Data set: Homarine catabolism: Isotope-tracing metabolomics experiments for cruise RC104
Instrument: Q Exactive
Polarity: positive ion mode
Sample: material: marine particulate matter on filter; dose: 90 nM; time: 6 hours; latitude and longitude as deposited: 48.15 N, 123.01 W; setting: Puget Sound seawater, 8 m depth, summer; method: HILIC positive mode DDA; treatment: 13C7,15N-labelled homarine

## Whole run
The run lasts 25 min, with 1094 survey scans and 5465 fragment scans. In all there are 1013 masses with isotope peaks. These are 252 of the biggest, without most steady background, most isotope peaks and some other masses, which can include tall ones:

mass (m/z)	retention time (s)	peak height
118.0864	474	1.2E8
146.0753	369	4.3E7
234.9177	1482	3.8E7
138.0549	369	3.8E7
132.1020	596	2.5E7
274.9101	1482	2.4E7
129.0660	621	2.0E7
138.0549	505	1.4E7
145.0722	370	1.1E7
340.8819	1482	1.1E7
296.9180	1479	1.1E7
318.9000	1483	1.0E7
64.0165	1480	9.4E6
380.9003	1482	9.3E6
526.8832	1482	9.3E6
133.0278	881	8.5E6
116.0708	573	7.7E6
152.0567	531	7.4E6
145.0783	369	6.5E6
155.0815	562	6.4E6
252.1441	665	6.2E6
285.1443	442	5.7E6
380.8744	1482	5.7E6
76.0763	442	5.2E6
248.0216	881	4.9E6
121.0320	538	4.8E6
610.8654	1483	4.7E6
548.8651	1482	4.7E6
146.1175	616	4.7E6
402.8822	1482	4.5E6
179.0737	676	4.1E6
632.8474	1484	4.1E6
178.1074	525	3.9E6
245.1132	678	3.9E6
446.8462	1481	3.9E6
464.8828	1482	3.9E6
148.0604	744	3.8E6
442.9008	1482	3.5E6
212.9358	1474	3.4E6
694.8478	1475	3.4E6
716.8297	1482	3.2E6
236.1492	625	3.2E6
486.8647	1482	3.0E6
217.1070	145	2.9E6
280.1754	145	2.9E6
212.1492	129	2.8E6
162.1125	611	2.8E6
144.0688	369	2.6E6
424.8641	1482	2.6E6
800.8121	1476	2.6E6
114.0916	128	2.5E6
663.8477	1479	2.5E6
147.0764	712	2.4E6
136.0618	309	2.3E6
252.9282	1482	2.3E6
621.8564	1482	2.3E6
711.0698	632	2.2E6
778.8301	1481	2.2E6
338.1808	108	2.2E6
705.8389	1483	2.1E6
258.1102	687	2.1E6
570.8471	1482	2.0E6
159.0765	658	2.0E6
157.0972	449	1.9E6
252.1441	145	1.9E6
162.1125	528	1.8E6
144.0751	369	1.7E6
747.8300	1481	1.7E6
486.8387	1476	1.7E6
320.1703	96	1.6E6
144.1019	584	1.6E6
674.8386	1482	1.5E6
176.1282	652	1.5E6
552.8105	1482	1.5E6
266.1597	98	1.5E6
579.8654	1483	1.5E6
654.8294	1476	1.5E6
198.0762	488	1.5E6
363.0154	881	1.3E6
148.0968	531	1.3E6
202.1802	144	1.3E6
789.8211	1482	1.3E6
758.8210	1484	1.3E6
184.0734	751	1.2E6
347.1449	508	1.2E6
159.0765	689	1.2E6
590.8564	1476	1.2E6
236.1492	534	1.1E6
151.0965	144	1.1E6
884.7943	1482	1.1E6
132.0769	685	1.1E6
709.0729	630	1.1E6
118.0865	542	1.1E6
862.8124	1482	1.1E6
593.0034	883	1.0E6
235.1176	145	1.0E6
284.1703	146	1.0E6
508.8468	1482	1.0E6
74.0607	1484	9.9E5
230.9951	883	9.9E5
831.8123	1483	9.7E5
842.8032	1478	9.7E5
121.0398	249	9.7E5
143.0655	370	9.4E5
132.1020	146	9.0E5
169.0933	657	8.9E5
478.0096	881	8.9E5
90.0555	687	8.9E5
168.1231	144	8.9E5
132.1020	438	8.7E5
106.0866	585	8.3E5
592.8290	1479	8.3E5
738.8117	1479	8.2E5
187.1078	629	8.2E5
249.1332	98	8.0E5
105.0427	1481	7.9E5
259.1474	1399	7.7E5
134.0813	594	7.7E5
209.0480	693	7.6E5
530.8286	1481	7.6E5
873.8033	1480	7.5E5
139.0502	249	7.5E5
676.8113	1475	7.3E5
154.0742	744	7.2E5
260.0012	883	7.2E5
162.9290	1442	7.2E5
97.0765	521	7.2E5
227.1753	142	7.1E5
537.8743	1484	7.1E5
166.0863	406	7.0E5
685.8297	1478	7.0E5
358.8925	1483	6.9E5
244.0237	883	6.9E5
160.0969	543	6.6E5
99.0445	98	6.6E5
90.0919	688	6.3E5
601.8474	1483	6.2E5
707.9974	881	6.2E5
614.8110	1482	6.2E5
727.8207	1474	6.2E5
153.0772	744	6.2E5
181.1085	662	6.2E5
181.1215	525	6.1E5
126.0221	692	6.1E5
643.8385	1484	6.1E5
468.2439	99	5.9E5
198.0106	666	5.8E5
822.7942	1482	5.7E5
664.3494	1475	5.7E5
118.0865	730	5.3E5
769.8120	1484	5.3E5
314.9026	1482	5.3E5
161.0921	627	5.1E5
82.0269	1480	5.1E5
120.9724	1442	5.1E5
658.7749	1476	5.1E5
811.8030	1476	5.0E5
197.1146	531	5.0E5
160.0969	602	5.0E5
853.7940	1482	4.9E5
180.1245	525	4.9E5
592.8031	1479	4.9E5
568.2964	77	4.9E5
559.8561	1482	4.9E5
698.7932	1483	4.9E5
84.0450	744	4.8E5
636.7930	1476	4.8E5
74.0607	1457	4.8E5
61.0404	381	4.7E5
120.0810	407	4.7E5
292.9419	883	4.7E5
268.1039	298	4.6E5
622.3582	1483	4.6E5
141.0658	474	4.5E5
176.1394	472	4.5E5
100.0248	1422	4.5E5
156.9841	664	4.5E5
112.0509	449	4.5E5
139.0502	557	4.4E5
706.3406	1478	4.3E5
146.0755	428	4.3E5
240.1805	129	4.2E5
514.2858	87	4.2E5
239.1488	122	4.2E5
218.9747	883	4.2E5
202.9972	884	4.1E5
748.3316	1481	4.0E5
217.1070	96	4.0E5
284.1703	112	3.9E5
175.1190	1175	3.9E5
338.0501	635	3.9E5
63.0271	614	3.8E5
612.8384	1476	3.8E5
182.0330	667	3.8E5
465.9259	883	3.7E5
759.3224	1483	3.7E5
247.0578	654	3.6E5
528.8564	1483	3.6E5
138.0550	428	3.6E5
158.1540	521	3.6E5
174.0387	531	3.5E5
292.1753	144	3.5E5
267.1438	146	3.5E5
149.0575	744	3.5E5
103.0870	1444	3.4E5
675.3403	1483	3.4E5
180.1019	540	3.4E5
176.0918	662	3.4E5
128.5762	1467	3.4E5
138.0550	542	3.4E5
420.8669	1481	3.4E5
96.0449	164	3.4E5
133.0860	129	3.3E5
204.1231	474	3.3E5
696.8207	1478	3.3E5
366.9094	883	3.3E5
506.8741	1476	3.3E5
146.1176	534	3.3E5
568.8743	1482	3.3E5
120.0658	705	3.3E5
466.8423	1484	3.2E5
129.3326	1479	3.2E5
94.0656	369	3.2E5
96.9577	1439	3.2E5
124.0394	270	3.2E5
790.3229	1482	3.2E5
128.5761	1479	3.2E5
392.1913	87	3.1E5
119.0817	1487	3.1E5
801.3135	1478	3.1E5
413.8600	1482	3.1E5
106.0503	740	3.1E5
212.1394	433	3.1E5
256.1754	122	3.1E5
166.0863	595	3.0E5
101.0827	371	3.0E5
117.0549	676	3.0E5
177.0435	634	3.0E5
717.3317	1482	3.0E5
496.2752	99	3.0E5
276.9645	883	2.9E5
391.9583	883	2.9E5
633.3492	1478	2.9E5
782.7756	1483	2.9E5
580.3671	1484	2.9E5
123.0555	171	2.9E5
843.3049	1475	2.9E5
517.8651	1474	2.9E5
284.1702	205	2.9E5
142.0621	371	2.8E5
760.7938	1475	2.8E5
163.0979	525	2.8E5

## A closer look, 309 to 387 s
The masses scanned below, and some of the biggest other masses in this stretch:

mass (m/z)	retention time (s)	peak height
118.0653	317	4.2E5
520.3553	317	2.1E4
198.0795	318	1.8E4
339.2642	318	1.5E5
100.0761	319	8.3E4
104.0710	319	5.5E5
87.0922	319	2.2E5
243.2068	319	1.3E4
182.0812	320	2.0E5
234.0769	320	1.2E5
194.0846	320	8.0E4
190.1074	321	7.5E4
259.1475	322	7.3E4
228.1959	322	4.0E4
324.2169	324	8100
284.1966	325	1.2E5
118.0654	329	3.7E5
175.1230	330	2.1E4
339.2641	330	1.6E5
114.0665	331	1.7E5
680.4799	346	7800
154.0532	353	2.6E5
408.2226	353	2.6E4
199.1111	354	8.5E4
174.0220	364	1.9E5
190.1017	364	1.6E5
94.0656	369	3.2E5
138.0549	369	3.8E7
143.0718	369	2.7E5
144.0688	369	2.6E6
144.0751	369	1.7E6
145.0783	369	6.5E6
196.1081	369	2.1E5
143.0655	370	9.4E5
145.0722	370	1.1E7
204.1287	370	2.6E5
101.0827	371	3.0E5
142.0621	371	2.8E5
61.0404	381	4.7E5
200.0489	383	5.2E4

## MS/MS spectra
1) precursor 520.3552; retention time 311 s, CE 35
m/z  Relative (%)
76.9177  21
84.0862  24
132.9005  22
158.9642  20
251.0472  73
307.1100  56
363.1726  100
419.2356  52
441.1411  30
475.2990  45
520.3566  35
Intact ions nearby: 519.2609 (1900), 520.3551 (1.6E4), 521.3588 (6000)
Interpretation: Best ion formula, uncertain: C30H51NO4P+. Estimated probability 0.63.
Peak formulas, by exact mass:
  251.0472 C12H12O4P+
  307.1100 C16H20O4P+
  363.1726 C20H28O4P+
  419.2356 C24H36O4P+
  475.2990 C28H44O4P+ loss of C2H7N
  520.3566 C30H51NO4P+ (precursor)
Possible structures for C30H47O4P [M+NH4]+ (probability):
  36% bis(2,4-ditert-butylphenyl) ethyl phosphate, CCOP(=O)(Oc1ccc(C(C)(C)C)cc1C(C)(C)C)Oc1ccc(C(C)(C)C)cc1C(C)(C)C
  64% other

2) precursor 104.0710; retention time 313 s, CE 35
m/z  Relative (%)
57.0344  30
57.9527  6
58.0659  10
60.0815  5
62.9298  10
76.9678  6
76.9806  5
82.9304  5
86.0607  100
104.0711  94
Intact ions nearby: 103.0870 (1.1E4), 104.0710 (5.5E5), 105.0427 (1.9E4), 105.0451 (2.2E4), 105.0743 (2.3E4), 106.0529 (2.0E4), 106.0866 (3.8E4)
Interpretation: Likely 3-aminoisobutanoic acid, CC(CN)C(=O)O (C4H9NO2, [M+H]+). Estimated probability 0.78.
Peak formulas, by exact mass:
  57.0344 C3H5O+ loss of CH5NO
  58.0659 C3H8N+ loss of CH2O2
  60.0815 C3H10N+ loss of CO2
  86.0607 C4H8NO+ loss of H2O
  104.0711 C4H10NO2+ (precursor)
Possible structures for C4H9NO2 [M+H]+ (probability):
  78% 3-aminoisobutanoic acid, CC(CN)C(=O)O
  22% other

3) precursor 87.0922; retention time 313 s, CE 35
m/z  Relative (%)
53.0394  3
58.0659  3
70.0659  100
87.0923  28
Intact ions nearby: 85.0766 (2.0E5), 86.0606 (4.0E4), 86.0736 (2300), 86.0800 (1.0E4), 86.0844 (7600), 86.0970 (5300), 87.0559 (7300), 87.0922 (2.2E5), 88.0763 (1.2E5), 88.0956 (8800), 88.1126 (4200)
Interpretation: Ion C4H11N2+, likely [M+H]+ of C4H10N2; structure open. Estimated probability 0.85.
Peak formulas, by exact mass:
  70.0659 C4H8N+ loss of NH3
  87.0923 C4H11N2+ (precursor)
Possible structures for C4H10N2 [M+H]+ (probability):
  11% 2-methylprop-1-ene-1,1-diamine, CC(C)=C(N)N
  4% 1-imino-2-methylpropan-2-amine, CC(C)(N)C=N
  4% but-3-ene-1,1-diamine, C=CCC(N)N
  4% 2-(methylideneamino)propan-2-amine, C=NC(C)(C)N
  3% pyrrolidin-3-amine, NC1CCNC1
  74% other

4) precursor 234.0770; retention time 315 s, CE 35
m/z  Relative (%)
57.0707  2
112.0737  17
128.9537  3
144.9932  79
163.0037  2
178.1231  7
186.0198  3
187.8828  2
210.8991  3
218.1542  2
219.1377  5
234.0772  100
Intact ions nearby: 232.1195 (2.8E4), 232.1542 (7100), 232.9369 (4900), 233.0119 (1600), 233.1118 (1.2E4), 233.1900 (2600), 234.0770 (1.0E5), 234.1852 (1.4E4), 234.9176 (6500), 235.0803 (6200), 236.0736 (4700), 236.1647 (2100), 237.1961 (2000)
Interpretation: [M+Na]+ of C7H17NO4S; best candidate, uncertain: C[N+](C)(CCO)CCCS(=O)(=O)[O-]. Estimated probability 0.54. Likely class: Organic sulfonic acids and derivatives.
Peak formulas, by exact mass:
  112.0737 C4H11NNaO+
  144.9932 C3H6NaO3S+ loss of C4H11NO
  234.0772 C7H17NNaO4S+ (precursor)
Possible structures for C7H17NO4S [M+Na]+ (probability):
  54% C[N+](C)(CCO)CCCS(=O)(=O)[O-]
  46% other

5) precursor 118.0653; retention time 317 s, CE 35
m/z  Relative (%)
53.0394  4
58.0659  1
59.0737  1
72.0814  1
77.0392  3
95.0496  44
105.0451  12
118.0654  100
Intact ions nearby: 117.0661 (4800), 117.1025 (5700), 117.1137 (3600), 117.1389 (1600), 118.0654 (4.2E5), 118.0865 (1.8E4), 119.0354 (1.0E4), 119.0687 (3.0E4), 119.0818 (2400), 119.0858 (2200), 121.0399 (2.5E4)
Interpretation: Best ion formula, uncertain: C8H8N+.

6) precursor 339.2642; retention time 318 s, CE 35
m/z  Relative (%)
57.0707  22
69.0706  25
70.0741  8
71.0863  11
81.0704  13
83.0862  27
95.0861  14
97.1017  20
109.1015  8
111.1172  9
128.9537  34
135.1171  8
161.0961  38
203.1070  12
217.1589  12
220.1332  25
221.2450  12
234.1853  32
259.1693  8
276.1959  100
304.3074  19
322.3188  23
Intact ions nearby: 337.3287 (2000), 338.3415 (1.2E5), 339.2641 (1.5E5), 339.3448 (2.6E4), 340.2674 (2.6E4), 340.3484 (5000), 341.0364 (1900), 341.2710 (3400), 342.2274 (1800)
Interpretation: Low-mass fragments fit 135.1171 C10H15+, 111.1172 C8H15+, 109.1015 C8H13+, 97.1017 C7H13+, 95.0861 C7H11+, 83.0862 C6H11+, 81.0704 C6H9+, 71.0863 C5H11+.

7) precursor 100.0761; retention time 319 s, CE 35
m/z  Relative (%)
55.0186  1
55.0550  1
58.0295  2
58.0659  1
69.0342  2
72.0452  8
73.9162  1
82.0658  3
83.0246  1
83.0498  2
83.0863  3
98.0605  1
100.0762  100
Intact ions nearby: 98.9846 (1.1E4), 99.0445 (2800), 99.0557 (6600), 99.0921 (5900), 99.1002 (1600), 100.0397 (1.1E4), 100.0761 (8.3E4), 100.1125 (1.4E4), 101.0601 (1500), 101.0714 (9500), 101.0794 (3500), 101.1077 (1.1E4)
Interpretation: Ion C5H10NO+, likely [M+H]+ of C5H9NO; structure open. Estimated probability 0.87.
Peak formulas, by exact mass:
  55.0186 C3H3O+ loss of C2H7N
  55.0550 C4H7+ loss of CH3NO
  58.0295 C2H4NO+ loss of C3H6
  58.0659 C3H8N+ loss of C2H2O
  69.0342 C4H5O+ loss of CH5N
  72.0452 C3H6NO+ loss of C2H4
  82.0658 C5H8N+ loss of H2O
  83.0498 C5H7O+ loss of NH3
  100.0762 C5H10NO+ (precursor)
Possible structures for C5H9NO [M+H]+ (probability):
  16% Butyl isocyanate, CCCCN=C=O
  7% 4-ethylazetidin-2-one, CCC1CC(=O)N1
  77% other

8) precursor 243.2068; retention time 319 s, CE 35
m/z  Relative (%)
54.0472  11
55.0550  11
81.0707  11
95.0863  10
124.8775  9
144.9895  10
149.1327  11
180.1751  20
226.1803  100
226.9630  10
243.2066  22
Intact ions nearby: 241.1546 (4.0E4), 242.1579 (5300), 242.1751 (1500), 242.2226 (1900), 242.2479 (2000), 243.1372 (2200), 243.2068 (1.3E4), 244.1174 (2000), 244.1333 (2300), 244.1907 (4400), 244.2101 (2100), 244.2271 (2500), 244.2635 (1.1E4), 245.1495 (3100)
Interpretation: Best ion formula, uncertain: C13H27N2O2+. Estimated probability 0.74.
Peak formulas, by exact mass:
  55.0550 C4H7+
  81.0707 C6H9+
  95.0863 C7H11+
  149.1327 C11H17+
  180.1751 C12H22N+ loss of CH5NO2
  226.1803 C13H24NO2+ loss of NH3
  243.2066 C13H27N2O2+ (precursor)

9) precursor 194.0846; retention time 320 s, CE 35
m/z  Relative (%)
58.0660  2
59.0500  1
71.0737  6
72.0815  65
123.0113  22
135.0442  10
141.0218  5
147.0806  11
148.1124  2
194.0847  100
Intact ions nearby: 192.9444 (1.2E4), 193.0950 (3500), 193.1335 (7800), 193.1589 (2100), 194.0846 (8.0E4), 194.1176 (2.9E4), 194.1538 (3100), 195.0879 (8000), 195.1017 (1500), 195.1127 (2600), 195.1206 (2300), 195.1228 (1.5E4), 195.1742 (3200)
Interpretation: Best ion formula, uncertain: C7H16NO3S+. Estimated probability 0.77.
Peak formulas, by exact mass:
  72.0815 C4H10N+
  123.0113 C3H7O3S+ loss of C4H9N
  194.0847 C7H16NO3S+ (precursor)

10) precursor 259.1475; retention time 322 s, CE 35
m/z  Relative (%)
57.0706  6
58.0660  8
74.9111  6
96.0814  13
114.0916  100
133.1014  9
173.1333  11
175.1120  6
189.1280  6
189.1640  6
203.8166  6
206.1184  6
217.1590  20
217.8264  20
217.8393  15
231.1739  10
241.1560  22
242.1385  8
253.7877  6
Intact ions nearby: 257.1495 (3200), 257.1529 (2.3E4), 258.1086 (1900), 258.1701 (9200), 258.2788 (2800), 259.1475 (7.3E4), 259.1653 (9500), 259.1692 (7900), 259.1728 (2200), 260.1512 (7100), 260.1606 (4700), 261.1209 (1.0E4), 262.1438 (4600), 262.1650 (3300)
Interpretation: Candidate ion formulas, none certain: C12H23N2O2S+, score 0.26. Low-mass fragments fit 133.1014 C10H13+, 114.0916 C6H12NO+, 96.0814 C6H10N+.

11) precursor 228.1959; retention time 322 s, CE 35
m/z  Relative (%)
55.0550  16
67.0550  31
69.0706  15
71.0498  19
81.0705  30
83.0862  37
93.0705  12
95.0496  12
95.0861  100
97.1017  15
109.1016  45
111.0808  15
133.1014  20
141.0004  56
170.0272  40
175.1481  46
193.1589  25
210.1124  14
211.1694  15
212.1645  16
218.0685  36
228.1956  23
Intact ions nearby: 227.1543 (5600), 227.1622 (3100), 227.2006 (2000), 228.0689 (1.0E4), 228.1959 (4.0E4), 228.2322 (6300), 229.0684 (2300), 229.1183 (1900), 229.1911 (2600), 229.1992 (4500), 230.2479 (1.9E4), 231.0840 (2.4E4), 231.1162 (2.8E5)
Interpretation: Ion C13H26NO2+, likely [M+H]+ of C13H25NO2; structure open. Estimated probability 0.73.
Peak formulas, by exact mass:
  55.0550 C4H7+
  67.0550 C5H7+
  69.0706 C5H9+
  71.0498 C4H7O+
  81.0705 C6H9+
  83.0862 C6H11+
  93.0705 C7H9+
  95.0496 C6H7O+
  95.0861 C7H11+
  97.1017 C7H13+
  109.1016 C8H13+
  111.0808 C7H11O+
  133.1014 C10H13+
  175.1481 C13H19+ loss of 2 H2O + NH3
  193.1589 C13H21O+ loss of H2O + NH3
  211.1694 C13H23O2+ loss of NH3
  212.1645 C12H22NO2+ loss of CH4
  228.1956 C13H26NO2+ (precursor)
Possible structures for C13H25NO2 [M+H]+ (probability):
  33% 13-aminotridec-8-enoic acid, NCCCCC=CCCCCCCC(=O)O
  67% other

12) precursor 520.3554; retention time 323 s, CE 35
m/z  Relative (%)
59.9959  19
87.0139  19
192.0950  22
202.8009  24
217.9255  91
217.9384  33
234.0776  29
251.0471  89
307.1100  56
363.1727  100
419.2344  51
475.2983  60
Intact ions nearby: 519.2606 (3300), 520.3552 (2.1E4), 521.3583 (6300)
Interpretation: Best ion formula, uncertain: C30H51NO4P+. This scan alone may not settle the call. Estimated probability 0.86.
Peak formulas, by exact mass:
  251.0471 C12H12O4P+
  307.1100 C16H20O4P+
  363.1727 C20H28O4P+
  475.2983 C28H44O4P+ loss of C2H7N

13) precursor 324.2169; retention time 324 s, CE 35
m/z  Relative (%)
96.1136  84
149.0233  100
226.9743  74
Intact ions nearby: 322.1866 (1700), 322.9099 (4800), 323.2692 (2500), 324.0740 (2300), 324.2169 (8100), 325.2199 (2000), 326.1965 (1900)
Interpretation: Best ion formula, uncertain: C18H30NO4+.

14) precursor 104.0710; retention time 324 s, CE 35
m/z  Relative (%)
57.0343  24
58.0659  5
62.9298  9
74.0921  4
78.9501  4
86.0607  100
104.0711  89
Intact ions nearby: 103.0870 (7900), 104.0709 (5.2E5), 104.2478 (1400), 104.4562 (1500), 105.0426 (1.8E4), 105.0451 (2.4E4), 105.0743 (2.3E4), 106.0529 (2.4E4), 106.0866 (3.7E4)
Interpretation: Likely 3-aminoisobutanoic acid, CC(CN)C(=O)O (C4H9NO2, [M+H]+). Estimated probability 0.80.
Peak formulas, by exact mass:
  57.0343 C3H5O+ loss of CH5NO
  58.0659 C3H8N+ loss of CH2O2
  86.0607 C4H8NO+ loss of H2O
  104.0711 C4H10NO2+ (precursor)
Possible structures for C4H9NO2 [M+H]+ (probability):
  80% 3-aminoisobutanoic acid, CC(CN)C(=O)O
  20% other

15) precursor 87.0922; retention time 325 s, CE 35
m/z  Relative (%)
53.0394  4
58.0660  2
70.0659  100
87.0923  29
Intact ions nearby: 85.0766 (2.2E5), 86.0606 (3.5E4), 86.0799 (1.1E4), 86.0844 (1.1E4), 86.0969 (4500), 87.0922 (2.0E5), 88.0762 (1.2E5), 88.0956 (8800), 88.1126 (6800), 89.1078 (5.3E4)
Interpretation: Ion C4H11N2+, likely [M+H]+ of C4H10N2; structure open. Estimated probability 0.85.
Peak formulas, by exact mass:
  70.0659 C4H8N+ loss of NH3
  87.0923 C4H11N2+ (precursor)
Possible structures for C4H10N2 [M+H]+ (probability):
  11% 2-methylprop-1-ene-1,1-diamine, CC(C)=C(N)N
  4% 1-imino-2-methylpropan-2-amine, CC(C)(N)C=N
  4% but-3-ene-1,1-diamine, C=CCC(N)N
  4% 2-(methylideneamino)propan-2-amine, C=NC(C)(C)N
  3% pyrrolidin-3-amine, NC1CCNC1
  74% other

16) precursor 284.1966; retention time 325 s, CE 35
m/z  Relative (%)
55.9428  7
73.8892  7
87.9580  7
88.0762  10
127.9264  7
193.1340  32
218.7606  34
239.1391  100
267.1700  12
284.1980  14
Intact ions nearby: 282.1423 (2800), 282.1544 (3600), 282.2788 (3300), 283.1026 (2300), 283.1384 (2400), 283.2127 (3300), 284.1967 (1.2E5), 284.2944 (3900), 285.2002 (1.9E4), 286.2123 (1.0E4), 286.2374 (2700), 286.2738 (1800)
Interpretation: Best ion formula, uncertain: C14H26N3O3+. Estimated probability 0.86.
Peak formulas, by exact mass:
  88.0762 C4H10NO+
  193.1340 C11H17N2O+ loss of C3H9NO2
  239.1391 C12H19N2O3+ loss of C2H7N
  284.1980 C14H26N3O3+ (precursor)

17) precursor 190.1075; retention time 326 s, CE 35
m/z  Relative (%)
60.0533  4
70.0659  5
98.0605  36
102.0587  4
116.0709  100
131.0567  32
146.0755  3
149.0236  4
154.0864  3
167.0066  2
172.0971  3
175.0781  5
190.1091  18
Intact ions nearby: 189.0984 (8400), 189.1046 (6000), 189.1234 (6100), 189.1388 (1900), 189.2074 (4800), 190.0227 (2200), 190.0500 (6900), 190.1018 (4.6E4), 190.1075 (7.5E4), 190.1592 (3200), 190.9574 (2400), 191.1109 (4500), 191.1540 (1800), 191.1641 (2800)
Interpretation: Low-mass fragments fit 116.0709 C5H10NO2+, 98.0605 C5H8NO+.

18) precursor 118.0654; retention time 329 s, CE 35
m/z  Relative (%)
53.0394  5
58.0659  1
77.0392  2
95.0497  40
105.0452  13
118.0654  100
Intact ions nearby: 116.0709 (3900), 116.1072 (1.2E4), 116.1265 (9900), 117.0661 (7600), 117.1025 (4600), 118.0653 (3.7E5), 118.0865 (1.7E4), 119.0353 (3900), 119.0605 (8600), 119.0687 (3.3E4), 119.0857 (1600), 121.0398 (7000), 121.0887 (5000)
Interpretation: Best ion formula, uncertain: C8H8N+.

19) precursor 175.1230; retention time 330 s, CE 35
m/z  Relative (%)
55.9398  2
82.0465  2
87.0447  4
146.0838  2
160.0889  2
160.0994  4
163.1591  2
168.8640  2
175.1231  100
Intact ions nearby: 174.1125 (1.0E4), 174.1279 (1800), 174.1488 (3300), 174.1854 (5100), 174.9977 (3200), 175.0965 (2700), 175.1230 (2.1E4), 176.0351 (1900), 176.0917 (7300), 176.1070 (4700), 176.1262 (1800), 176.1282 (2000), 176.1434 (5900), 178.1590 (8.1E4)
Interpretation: Ion formula C11H15N2+; adduct and structure open. This scan alone may not settle the call.

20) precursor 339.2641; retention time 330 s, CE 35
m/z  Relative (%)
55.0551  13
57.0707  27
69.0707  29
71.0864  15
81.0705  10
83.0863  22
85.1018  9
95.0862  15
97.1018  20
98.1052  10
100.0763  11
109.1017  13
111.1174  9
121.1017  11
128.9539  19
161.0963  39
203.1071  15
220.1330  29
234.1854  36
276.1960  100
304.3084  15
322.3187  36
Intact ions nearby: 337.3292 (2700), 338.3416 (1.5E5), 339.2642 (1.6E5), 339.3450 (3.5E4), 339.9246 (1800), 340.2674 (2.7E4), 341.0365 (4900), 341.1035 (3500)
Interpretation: Low-mass fragments fit 161.0963 C11H13O+, 121.1017 C9H13+, 111.1174 C8H15+, 109.1017 C8H13+, 100.0763 C5H10NO+, 97.1018 C7H13+, 95.0862 C7H11+, 85.1018 C6H13+, 83.0863 C6H11+, 81.0705 C6H9+.

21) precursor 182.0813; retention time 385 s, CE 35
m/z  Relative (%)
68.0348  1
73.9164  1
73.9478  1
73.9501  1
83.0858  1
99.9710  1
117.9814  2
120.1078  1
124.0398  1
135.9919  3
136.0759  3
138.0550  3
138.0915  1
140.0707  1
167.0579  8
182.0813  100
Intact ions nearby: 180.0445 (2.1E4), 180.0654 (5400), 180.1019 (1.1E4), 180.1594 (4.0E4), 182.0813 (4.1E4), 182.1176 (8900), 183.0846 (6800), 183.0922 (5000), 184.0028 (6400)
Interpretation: Ion formula C9H12NO3+; adduct and structure open. Estimated probability 0.97.
Peak formulas, by exact mass:
  83.0858 C6H11+ loss of C3HNO3
  124.0398 C6H6NO2+ loss of C3H6O
  136.0759 C8H10NO+ loss of CH2O2
  138.0550 C7H8NO2+ loss of C2H4O
  138.0915 C8H12NO+ loss of CO2
  140.0707 C7H10NO2+ loss of C2H2O
  167.0579 C8H9NO3+•
  182.0813 C9H12NO3+ (precursor)

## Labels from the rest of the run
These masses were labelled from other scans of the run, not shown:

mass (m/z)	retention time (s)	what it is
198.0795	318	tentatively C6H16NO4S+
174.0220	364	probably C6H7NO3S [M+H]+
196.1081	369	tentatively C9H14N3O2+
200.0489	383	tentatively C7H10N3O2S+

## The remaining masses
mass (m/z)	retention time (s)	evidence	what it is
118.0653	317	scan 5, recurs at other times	tentatively C8H8N+ (perhaps background, or a peak's tail)
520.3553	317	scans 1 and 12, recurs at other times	tentatively C30H51NO4P+ (perhaps background, or a peak's tail)
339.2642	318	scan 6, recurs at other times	no label (perhaps background, or a peak's tail)
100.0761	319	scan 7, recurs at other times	probably C5H9NO [M+H]+ (perhaps background, or a peak's tail)
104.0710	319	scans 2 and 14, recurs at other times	likely 3-aminoisobutanoic acid, C4H9NO2 [M+H]+ (perhaps background, or a peak's tail)
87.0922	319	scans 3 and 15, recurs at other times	probably C4H10N2 [M+H]+ (perhaps background, or a peak's tail)
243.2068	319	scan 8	tentatively C13H27N2O2+
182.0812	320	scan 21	C9H12NO3+
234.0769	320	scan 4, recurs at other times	tentatively C[N+](C)(CCO)CCCS(=O)(=O)[O-], C7H17NO4S [M+Na]+, usually a lab contaminant (perhaps background, or a peak's tail)
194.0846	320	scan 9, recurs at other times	tentatively C7H16NO3S+ (perhaps background, or a peak's tail)
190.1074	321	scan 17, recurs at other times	no label (perhaps background, or a peak's tail)
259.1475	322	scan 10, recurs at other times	no label (perhaps background, or a peak's tail)
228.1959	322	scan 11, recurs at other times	probably C13H25NO2 [M+H]+ (perhaps background, or a peak's tail)
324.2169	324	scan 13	tentatively C18H30NO4+
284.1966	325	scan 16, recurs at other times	tentatively C14H26N3O3+ (perhaps background, or a peak's tail)
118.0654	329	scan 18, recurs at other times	tentatively C8H8N+ (perhaps background, or a peak's tail)
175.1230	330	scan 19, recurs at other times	probably C11H15N2+ (perhaps background, or a peak's tail)
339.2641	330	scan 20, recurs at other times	no label (perhaps background, or a peak's tail)
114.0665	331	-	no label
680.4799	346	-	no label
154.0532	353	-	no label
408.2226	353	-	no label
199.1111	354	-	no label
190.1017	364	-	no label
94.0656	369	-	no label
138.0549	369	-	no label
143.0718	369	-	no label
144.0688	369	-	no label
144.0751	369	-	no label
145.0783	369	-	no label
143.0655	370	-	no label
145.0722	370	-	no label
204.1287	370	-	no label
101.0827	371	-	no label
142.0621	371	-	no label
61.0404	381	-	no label